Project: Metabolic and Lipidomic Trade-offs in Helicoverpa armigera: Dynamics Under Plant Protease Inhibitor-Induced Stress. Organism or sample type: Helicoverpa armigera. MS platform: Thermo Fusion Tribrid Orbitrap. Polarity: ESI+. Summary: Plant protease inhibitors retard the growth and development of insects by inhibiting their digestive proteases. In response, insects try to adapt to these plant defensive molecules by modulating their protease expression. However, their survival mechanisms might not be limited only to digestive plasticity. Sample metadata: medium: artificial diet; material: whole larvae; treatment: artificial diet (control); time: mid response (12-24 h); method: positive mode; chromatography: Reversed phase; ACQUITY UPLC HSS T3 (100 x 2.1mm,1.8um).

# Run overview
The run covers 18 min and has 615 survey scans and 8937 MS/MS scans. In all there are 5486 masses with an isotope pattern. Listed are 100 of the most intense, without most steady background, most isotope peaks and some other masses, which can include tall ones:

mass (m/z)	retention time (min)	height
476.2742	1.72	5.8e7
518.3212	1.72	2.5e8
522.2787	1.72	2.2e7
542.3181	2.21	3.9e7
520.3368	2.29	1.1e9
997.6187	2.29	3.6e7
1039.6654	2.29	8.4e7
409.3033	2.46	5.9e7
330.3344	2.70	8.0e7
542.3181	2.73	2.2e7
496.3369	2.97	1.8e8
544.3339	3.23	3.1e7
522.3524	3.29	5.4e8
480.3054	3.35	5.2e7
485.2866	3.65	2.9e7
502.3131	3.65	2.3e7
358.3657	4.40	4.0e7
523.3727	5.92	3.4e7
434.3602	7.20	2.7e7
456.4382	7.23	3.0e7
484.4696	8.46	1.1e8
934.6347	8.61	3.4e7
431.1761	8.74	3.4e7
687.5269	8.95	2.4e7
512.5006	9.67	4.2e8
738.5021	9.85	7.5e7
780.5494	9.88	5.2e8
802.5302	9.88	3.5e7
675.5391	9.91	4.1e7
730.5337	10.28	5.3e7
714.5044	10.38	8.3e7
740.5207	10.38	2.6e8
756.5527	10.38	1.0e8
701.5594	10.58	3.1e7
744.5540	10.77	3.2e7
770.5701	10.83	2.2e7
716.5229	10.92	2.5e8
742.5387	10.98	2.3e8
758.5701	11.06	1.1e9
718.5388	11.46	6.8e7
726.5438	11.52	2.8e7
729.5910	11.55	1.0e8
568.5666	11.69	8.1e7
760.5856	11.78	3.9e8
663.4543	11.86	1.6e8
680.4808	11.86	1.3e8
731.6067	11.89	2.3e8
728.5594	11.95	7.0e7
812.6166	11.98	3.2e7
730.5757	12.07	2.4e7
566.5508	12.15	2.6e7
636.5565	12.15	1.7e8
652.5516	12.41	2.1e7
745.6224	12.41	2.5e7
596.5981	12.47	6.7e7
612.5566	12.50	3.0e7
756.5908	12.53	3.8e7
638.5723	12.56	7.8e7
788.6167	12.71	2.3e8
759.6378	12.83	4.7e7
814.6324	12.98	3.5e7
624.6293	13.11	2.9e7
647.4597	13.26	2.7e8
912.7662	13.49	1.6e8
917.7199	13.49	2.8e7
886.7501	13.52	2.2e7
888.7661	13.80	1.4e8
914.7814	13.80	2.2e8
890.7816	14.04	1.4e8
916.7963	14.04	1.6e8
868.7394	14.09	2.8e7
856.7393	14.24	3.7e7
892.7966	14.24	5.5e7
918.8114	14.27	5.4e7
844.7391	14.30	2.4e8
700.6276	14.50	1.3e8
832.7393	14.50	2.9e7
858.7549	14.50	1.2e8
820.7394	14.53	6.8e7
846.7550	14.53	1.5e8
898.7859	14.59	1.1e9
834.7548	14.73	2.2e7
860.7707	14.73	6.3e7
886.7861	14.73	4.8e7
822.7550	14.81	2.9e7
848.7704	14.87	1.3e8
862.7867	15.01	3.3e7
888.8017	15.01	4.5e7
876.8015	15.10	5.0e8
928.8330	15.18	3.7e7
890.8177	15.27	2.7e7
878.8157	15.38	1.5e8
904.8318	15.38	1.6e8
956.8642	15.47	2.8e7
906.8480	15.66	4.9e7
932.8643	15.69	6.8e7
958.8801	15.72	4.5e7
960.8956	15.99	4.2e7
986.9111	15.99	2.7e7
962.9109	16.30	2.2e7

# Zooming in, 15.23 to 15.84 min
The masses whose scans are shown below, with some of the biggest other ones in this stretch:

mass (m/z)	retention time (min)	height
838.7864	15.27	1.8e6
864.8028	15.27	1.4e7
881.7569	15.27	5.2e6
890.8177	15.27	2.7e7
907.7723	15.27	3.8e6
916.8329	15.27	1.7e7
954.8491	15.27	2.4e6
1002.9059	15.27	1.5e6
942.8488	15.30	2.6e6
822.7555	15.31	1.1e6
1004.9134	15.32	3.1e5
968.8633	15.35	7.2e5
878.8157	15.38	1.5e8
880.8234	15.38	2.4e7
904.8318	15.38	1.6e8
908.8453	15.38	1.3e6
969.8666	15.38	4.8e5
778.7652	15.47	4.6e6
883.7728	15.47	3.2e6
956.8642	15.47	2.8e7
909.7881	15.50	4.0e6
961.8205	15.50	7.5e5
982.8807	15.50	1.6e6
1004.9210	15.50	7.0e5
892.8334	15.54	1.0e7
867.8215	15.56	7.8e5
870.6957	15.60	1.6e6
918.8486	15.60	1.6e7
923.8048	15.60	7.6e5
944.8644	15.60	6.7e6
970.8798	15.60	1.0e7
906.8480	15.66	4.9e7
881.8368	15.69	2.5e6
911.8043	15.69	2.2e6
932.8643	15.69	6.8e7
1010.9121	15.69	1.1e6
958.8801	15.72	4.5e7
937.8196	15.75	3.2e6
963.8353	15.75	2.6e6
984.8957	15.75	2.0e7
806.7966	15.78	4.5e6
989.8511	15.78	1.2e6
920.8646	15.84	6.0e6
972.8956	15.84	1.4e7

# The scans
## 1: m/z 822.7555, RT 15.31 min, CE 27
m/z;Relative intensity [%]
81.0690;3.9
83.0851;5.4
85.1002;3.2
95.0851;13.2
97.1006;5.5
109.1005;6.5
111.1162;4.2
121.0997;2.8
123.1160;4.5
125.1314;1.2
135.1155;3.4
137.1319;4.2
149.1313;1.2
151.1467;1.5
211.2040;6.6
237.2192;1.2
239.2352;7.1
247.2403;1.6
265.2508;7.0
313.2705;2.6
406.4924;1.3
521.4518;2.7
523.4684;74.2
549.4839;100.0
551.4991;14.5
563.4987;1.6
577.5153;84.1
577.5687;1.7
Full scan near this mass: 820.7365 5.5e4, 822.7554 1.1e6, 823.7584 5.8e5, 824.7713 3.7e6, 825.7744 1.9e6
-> [M+NH4]+ of TG 48:1, C51H96O6 (rule-based lipid annotation). Only the total of carbons and double bonds is known.
Fragment ions: 83.0851: C6H11+; 95.0851: C7H11+; 97.1006: C7H13+; 109.1005: C8H13+; 111.1162: C8H15+; 123.1160: C9H15+; 137.1319: C10H17+; 211.2040: C14H27O+; 239.2352: C16H31O+; 265.2508: C18H33O+; 523.4684: C33H63O4+; 549.4839: C35H65O4+; 551.4991: C35H67O4+; 577.5153: C37H69O4+

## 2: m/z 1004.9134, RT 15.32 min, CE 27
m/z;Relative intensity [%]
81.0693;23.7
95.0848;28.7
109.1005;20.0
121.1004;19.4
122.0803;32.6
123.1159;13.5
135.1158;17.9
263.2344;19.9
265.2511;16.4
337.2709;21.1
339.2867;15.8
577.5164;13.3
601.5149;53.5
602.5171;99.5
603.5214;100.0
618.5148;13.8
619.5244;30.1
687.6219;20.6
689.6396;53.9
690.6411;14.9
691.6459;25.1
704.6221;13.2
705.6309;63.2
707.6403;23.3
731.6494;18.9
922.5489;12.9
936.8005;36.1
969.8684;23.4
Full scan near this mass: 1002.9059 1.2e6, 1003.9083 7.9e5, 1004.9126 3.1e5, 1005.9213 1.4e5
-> Composition C63H122NO7+; not identified further. Class: Glycerolipids.
Fragment ions: 81.0693: C6H9+; 95.0848: C7H11+; 109.1005: C8H13+; 121.1004: C9H13+; 123.1159: C9H15+; 135.1158: C10H15+; 263.2344: C18H31O+; 265.2511: C18H33O+; 337.2709: C21H37O3+; 339.2867: C21H39O3+; 577.5164: C37H69O4+; 603.5214: C38H69NO4+•; 618.5148: C39H70O5+•; 619.5244: C39H71O5+; 687.6219: C45H83O4+; 689.6396: C45H85O4+; 704.6221: C45H84O5+•; 705.6309: C45H85O5+; 731.6494: C47H87O5+

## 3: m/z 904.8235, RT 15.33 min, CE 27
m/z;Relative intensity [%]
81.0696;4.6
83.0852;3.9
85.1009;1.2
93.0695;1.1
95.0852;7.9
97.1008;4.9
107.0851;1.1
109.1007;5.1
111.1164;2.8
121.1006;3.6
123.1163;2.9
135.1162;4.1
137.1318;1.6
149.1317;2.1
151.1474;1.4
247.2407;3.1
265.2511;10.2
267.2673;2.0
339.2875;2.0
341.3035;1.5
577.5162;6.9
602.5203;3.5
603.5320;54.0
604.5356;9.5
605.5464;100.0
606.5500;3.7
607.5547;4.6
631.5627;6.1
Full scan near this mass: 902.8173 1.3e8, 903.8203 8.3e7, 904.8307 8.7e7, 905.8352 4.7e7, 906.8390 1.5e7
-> Likely formula C57H106O6 ([M+NH4]+, ion C57H110NO6+). Class: Glycerolipids.
Fragment ions: 81.0696: C6H9+; 95.0852: C7H11+; 97.1008: C7H13+; 109.1007: C8H13+; 135.1162: C10H15+; 265.2511: C18H33O+; 577.5162: C37H69O4+; 603.5320: C39H71O4+; 605.5464: C39H73O4+; 631.5627: C41H75O4+

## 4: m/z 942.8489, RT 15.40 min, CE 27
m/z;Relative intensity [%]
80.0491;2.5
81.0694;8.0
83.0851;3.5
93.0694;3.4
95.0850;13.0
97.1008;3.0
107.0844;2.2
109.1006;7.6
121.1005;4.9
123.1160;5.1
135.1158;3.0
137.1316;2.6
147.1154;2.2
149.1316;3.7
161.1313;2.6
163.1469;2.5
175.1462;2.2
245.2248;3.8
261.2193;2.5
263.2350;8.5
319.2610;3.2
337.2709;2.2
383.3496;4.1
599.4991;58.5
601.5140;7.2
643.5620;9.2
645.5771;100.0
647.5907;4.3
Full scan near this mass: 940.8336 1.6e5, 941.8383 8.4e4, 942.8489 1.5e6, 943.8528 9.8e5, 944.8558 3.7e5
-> Level 3: TG 57:4 | C60H108O6 | [M+NH4]+.
Fragment ions: 81.0694: C6H9+; 95.0850: C7H11+; 109.1006: C8H13+; 121.1005: C9H13+; 123.1160: C9H15+; 263.2350: C18H31O+; 383.3496: C24H47O3+; 599.4991: C39H67O4+; 601.5140: C39H69O4+; 643.5620: C42H75O4+; 645.5771: C42H77O4+; 647.5907: C42H79O4+

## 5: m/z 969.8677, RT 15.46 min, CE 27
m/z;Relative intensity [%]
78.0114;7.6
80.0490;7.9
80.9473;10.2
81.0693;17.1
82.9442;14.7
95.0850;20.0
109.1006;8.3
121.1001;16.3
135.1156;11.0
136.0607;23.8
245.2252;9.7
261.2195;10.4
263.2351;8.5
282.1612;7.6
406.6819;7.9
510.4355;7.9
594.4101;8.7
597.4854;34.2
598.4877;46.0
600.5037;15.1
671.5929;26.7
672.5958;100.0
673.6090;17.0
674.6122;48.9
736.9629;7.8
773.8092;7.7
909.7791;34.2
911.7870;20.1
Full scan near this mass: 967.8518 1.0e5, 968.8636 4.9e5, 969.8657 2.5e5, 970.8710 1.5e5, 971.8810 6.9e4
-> Low-mass fragments fit 135.1156 C10H15+, 121.1001 C9H13+, 109.1006 C8H13+, 95.0850 C7H11+, 81.0693 C6H9+, 80.0490 C5H6N+. No formula scored well. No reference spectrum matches.

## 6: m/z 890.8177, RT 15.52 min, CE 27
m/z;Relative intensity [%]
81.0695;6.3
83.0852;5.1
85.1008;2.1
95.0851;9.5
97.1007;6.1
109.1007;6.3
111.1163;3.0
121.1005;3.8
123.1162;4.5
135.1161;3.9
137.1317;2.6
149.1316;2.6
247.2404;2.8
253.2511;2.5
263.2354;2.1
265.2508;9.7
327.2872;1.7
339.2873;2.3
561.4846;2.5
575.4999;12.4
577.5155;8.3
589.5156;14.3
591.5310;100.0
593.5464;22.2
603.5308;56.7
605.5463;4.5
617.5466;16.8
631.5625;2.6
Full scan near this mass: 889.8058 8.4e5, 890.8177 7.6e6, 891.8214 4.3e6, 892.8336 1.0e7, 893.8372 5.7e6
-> [M+NH4]+ of TG 53:2, C56H104O6 (rule-based lipid annotation).
Fragment ions: 81.0695: C6H9+; 83.0852: C6H11+; 95.0851: C7H11+; 97.1007: C7H13+; 109.1007: C8H13+; 123.1162: C9H15+; 265.2508: C18H33O+; 575.4999: C37H67O4+; 577.5155: C37H69O4+; 589.5156: C38H69O4+; 591.5310: C38H71O4+; 593.5464: C38H73O4+; 603.5308: C39H71O4+; 605.5463: C39H73O4+; 617.5466: C40H73O4+

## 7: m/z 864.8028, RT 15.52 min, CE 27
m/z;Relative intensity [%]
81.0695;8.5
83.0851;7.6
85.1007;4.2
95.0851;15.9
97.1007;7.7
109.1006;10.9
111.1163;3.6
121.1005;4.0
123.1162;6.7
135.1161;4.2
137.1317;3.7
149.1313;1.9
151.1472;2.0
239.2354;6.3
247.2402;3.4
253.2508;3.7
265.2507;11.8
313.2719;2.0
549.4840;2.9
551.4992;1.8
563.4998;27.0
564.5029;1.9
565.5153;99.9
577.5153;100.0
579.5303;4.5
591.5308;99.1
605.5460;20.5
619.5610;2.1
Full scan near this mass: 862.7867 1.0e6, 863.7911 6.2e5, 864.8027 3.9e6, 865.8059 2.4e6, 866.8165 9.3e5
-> Level 3: TG 51:1 | C54H102O6 | [M+NH4]+. Sum composition; the individual chains are not resolved.
Fragment ions: 81.0695: C6H9+; 83.0851: C6H11+; 85.1007: C6H13+; 95.0851: C7H11+; 97.1007: C7H13+; 109.1006: C8H13+; 123.1162: C9H15+; 135.1161: C10H15+; 239.2354: C16H31O+; 265.2507: C18H33O+; 563.4998: C36H67O4+; 565.5153: C36H69O4+; 577.5153: C37H69O4+; 579.5303: C37H71O4+; 591.5308: C38H71O4+; 605.5460: C39H73O4+

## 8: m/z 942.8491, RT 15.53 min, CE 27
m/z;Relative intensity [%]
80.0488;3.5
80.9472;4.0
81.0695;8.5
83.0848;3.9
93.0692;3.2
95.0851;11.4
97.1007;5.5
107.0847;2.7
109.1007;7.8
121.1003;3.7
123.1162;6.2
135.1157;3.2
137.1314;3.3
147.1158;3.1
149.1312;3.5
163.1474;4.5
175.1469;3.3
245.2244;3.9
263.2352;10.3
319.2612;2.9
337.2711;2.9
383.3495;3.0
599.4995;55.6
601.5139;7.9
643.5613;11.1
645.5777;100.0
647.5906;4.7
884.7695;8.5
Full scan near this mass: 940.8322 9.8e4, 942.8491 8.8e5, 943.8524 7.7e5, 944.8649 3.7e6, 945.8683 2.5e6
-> Lipid: TG 57:4 (C60H108O6, [M+NH4]+).
Fragment ions: 81.0695: C6H9+; 95.0851: C7H11+; 97.1007: C7H13+; 109.1007: C8H13+; 123.1162: C9H15+; 163.1474: C12H19+; 263.2352: C18H31O+; 599.4995: C39H67O4+; 601.5139: C39H69O4+; 643.5613: C42H75O4+; 645.5777: C42H77O4+; 647.5906: C42H79O4+; 884.7695: C56H102NO6+ (C4H10 lost)

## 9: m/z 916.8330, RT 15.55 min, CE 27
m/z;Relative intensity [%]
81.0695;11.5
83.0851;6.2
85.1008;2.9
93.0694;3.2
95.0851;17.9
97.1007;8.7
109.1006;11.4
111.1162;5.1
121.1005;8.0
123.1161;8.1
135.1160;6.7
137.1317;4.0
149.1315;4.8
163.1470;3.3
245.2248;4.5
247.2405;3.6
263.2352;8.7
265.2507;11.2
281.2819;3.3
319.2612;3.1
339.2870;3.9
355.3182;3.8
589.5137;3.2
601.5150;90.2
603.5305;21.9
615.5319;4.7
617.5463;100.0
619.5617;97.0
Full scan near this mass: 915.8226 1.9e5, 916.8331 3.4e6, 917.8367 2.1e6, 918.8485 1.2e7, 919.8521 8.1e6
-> [M+NH4]+ of TG 55:3, C58H106O6 (rule-based lipid annotation).
Fragment ions: 81.0695: C6H9+; 83.0851: C6H11+; 95.0851: C7H11+; 97.1007: C7H13+; 109.1006: C8H13+; 111.1162: C8H15+; 121.1005: C9H13+; 123.1161: C9H15+; 135.1160: C10H15+; 137.1317: C10H17+; 149.1315: C11H17+; 245.2248: C18H29+; 263.2352: C18H31O+; 265.2507: C18H33O+; 601.5150: C39H69O4+; 603.5305: C39H71O4+; 615.5319: C40H71O4+; 617.5463: C40H73O4+; 619.5617: C40H75O4+

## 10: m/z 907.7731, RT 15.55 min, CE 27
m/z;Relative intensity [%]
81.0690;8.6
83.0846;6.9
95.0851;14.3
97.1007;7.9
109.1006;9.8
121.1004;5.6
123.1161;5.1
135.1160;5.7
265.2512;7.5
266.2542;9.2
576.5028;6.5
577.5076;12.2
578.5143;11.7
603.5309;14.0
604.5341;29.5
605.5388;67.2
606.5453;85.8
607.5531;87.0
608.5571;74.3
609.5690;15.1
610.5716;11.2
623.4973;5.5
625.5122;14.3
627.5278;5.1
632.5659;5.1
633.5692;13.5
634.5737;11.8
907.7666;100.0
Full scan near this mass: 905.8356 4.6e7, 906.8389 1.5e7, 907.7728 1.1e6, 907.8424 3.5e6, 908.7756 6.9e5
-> Composition C57H104NaO6+; not identified further. This scan alone may not settle the call. Some main peaks are unassigned, so the spectrum may be mixed. The spectrum may be mixed.

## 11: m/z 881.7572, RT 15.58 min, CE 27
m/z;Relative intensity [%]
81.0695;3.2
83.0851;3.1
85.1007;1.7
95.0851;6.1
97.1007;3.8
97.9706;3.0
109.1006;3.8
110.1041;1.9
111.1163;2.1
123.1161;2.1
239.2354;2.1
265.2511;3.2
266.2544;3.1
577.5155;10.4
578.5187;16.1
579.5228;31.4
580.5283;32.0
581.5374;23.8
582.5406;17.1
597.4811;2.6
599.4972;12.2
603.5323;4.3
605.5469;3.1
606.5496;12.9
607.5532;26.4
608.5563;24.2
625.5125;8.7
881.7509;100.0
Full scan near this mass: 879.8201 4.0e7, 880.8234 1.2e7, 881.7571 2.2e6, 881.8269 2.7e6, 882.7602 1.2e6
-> Composition C55H102NaO6+; not identified further. This scan alone may not settle the call. The spectrum may be mixed.

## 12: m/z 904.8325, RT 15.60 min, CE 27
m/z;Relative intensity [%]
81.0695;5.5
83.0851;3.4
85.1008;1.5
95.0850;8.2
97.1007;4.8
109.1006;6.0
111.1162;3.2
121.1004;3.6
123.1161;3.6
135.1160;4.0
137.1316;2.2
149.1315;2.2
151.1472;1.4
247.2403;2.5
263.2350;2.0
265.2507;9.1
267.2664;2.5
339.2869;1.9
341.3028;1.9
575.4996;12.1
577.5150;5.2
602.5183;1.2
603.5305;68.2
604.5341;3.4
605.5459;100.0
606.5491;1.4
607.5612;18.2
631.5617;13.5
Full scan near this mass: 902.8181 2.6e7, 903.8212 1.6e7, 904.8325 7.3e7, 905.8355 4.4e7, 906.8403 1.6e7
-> Level 3: TG 54:2 | C57H106O6 | [M+NH4]+.
Fragment ions: 81.0695: C6H9+; 95.0850: C7H11+; 97.1007: C7H13+; 109.1006: C8H13+; 265.2507: C18H33O+; 575.4996: C37H67O4+; 577.5150: C37H69O4+; 603.5305: C39H71O4+; 605.5459: C39H73O4+; 607.5612: C39H75O4+; 631.5617: C41H75O4+

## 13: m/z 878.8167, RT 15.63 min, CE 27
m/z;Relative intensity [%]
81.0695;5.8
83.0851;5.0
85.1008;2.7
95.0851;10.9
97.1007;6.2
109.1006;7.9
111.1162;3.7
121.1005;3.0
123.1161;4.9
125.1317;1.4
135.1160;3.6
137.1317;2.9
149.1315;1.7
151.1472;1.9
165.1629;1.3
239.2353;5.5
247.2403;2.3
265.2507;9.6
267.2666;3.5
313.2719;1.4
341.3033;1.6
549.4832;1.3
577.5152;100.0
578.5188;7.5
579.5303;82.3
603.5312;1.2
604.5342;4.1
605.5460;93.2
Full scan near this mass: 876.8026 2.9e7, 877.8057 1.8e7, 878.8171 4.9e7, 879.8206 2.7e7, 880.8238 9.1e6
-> [M+NH4]+ of TG 52:1, C55H104O6 (rule-based lipid annotation).
Fragment ions: 81.0695: C6H9+; 83.0851: C6H11+; 95.0851: C7H11+; 97.1007: C7H13+; 109.1006: C8H13+; 123.1161: C9H15+; 239.2353: C16H31O+; 265.2507: C18H33O+; 577.5152: C37H69O4+; 579.5303: C37H71O4+; 605.5460: C39H73O4+

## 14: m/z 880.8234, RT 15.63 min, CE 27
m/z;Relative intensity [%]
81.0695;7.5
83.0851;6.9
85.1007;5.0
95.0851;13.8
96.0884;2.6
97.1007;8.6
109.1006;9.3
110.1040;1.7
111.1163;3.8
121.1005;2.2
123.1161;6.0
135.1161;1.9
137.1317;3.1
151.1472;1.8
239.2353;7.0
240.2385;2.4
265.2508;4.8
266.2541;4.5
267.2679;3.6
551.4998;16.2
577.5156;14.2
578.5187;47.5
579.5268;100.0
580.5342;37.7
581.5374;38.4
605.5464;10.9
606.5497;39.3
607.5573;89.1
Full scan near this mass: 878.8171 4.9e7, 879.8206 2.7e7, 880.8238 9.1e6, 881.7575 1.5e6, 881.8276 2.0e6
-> Composition C55H108NO6+; not identified further. The selected precursor is its M+2 isotope peak.

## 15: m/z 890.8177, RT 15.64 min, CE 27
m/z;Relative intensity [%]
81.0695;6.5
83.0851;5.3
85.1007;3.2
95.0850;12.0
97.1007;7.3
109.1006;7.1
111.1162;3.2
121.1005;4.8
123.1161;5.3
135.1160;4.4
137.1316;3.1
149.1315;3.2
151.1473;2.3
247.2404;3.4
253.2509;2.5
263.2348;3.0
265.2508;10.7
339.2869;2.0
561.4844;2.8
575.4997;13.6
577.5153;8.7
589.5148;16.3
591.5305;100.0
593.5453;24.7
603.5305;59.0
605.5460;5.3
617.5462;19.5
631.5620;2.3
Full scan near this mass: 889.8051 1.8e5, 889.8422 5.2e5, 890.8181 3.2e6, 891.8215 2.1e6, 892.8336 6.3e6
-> Level 3: TG 53:2 | C56H104O6 | [M+NH4]+.
Fragment ions: 81.0695: C6H9+; 83.0851: C6H11+; 95.0850: C7H11+; 97.1007: C7H13+; 109.1006: C8H13+; 121.1005: C9H13+; 123.1161: C9H15+; 135.1160: C10H15+; 265.2508: C18H33O+; 575.4997: C37H67O4+; 577.5153: C37H69O4+; 589.5148: C38H69O4+; 591.5305: C38H71O4+; 593.5453: C38H73O4+; 603.5305: C39H71O4+; 605.5460: C39H73O4+; 617.5462: C40H73O4+

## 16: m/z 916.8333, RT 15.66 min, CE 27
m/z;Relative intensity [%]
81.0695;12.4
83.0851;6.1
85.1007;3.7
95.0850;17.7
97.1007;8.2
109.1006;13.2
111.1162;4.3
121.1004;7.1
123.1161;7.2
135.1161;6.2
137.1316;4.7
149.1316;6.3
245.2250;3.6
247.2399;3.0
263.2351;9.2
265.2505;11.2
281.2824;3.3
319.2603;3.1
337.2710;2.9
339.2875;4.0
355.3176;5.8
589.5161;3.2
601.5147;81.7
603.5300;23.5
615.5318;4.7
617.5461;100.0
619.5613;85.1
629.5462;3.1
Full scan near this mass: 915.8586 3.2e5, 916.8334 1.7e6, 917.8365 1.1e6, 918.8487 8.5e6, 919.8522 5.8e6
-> triacylglycerol; TG 55:3; C58H106O6; [M+NH4]+. Sum composition; the individual chains are not resolved.
Fragment ions: 81.0695: C6H9+; 83.0851: C6H11+; 95.0850: C7H11+; 97.1007: C7H13+; 109.1006: C8H13+; 111.1162: C8H15+; 121.1004: C9H13+; 123.1161: C9H15+; 135.1161: C10H15+; 137.1316: C10H17+; 149.1316: C11H17+; 263.2351: C18H31O+; 265.2505: C18H33O+; 355.3176: C22H43O3+; 601.5147: C39H69O4+; 603.5300: C39H71O4+; 615.5318: C40H71O4+; 617.5461: C40H73O4+; 619.5613: C40H75O4+

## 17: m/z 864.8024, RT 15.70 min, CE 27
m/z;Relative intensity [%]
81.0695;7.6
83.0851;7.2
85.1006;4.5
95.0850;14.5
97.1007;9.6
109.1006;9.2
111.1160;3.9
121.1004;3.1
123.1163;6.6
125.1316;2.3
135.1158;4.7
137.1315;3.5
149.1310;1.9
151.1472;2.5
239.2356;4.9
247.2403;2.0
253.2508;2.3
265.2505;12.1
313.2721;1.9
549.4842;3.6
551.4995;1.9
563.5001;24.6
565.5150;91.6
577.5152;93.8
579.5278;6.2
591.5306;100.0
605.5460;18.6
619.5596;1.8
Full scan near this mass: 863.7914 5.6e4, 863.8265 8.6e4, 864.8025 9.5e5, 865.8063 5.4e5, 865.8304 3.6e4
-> Level 3: TG 51:1 | C54H102O6 | [M+NH4]+.
Fragment ions: 81.0695: C6H9+; 83.0851: C6H11+; 85.1006: C6H13+; 95.0850: C7H11+; 97.1007: C7H13+; 109.1006: C8H13+; 123.1163: C9H15+; 135.1158: C10H15+; 239.2356: C16H31O+; 265.2505: C18H33O+; 563.5001: C36H67O4+; 565.5150: C36H69O4+; 577.5152: C37H69O4+; 579.5278: C37H71O4+; 591.5306: C38H71O4+; 605.5460: C39H73O4+

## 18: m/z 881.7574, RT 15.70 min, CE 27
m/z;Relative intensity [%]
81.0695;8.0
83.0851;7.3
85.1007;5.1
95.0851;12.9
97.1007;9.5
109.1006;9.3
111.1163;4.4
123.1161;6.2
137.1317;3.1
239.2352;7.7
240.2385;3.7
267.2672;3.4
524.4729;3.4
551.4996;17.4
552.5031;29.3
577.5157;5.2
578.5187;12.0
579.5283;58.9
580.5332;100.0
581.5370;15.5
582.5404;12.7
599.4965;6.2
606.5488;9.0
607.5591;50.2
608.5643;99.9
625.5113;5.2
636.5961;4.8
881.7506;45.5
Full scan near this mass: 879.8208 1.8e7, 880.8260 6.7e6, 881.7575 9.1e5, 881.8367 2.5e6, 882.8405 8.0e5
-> Composition C55H102NaO6+; not identified further. This scan alone may not settle the call. Some main peaks are unassigned, so the spectrum may be mixed. The spectrum may be mixed.

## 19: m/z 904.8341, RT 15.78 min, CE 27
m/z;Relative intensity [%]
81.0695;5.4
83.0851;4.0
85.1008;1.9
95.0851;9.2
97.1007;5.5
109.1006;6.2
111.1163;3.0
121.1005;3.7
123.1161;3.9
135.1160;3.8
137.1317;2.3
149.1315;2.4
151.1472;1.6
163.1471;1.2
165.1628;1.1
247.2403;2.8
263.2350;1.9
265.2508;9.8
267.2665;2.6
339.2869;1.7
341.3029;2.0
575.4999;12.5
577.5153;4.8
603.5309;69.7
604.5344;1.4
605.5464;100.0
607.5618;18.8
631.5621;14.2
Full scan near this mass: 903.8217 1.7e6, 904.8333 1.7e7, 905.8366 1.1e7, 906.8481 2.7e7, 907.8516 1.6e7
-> [M+NH4]+ of TG 54:2, C57H106O6 (rule-based lipid annotation).
Fragment ions: 81.0695: C6H9+; 83.0851: C6H11+; 95.0851: C7H11+; 97.1007: C7H13+; 109.1006: C8H13+; 265.2508: C18H33O+; 575.4999: C37H67O4+; 577.5153: C37H69O4+; 603.5309: C39H71O4+; 605.5464: C39H73O4+; 607.5618: C39H75O4+; 631.5621: C41H75O4+

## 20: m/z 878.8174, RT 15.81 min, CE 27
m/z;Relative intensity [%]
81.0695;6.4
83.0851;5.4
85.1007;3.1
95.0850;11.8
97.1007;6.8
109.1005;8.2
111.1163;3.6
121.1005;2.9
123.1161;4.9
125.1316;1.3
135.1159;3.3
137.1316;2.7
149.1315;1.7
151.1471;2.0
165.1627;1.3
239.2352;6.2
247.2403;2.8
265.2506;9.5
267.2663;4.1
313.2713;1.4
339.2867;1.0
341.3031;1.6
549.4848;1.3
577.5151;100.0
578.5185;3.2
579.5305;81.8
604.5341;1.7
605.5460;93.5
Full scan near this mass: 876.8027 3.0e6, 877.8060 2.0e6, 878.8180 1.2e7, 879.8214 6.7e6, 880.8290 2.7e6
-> Lipid: TG 52:1 (C55H104O6, [M+NH4]+).
Fragment ions: 81.0695: C6H9+; 83.0851: C6H11+; 95.0850: C7H11+; 97.1007: C7H13+; 109.1005: C8H13+; 123.1161: C9H15+; 239.2352: C16H31O+; 265.2506: C18H33O+; 267.2663: C18H35O+; 577.5151: C37H69O4+; 579.5305: C37H71O4+; 605.5460: C39H73O4+

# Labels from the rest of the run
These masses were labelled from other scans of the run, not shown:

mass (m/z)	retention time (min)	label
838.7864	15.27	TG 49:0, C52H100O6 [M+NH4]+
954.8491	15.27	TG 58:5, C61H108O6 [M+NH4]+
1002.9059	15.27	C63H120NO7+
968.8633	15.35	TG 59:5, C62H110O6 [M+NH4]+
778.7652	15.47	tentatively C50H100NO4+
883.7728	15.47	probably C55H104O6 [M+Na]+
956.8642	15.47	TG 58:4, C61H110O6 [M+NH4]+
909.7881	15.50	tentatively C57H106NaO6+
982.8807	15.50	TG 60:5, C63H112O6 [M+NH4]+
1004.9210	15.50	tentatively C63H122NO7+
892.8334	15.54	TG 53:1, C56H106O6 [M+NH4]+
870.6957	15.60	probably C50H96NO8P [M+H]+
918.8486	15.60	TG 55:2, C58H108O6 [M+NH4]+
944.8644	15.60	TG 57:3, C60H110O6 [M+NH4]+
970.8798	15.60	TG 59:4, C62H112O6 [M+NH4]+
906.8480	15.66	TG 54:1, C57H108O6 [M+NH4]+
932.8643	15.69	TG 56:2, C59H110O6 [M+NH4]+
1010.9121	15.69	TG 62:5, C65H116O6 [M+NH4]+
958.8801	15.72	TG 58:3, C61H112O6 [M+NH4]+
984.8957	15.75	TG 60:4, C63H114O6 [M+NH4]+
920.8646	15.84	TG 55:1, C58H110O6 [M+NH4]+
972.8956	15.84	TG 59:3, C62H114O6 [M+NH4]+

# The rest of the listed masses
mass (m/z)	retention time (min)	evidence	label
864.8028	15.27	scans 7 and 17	TG 51:1, C54H102O6 [M+NH4]+
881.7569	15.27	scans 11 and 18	probably C55H102NaO6+ (the spectrum may be mixed)
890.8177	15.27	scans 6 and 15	TG 53:2, C56H104O6 [M+NH4]+
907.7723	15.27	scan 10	probably C57H104NaO6+ (the spectrum may be mixed)
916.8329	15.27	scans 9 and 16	TG 55:3, C58H106O6 [M+NH4]+
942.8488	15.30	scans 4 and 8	TG 57:4, C60H108O6 [M+NH4]+
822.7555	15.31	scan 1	TG 48:1, C51H96O6 [M+NH4]+
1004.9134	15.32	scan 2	C63H122NO7+
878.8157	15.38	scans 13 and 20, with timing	probably [M+NH4]+ of the molecule that gives 883.7728 (C55H104O6)
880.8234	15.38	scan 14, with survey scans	probably an isotope peak of 878.8157
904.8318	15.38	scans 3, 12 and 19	TG 54:2, C57H106O6 [M+NH4]+
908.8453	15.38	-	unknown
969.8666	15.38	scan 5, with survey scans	probably an isotope peak of 968.8633
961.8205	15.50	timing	probably [M+Na]+ of the molecule that gives 956.8642 (TG 58:4)
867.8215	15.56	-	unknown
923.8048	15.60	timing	probably [M+Na]+ of the molecule that gives 918.8486 (TG 55:2)
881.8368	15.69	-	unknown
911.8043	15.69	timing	probably [M+Na]+ of the molecule that gives 906.8480 (TG 54:1)
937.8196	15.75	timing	probably [M+Na]+ of the molecule that gives 932.8643 (TG 56:2)
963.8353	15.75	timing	probably [M+Na]+ of the molecule that gives 958.8801 (TG 58:3)
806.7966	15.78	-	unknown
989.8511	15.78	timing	probably [M+Na]+ of the molecule that gives 984.8957 (TG 60:4)

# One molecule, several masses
- At 15.47 min, 2 masses probably come from one molecule, TG 58:4 (C61H110O6): 956.8642 [M+NH4]+ and 961.8205 [M+Na]+.
- At 15.47 min, 2 masses probably come from one molecule, C55H104O6: 883.7728 [M+Na]+ and 878.8157 [M+NH4]+.
- At 15.60 min, 2 masses probably come from one molecule, TG 55:2 (C58H108O6): 918.8486 [M+NH4]+ and 923.8048 [M+Na]+.
- At 15.66 min, 2 masses probably come from one molecule, TG 54:1 (C57H108O6): 906.8480 [M+NH4]+ and 911.8043 [M+Na]+.
- At 15.69 min, 2 masses probably come from one molecule, TG 56:2 (C59H110O6): 932.8643 [M+NH4]+ and 937.8196 [M+Na]+.
- At 15.72 min, 2 masses probably come from one molecule, TG 58:3 (C61H112O6): 958.8801 [M+NH4]+ and 963.8353 [M+Na]+.
- At 15.75 min, 2 masses probably come from one molecule, TG 60:4 (C63H114O6): 984.8957 [M+NH4]+ and 989.8511 [M+Na]+.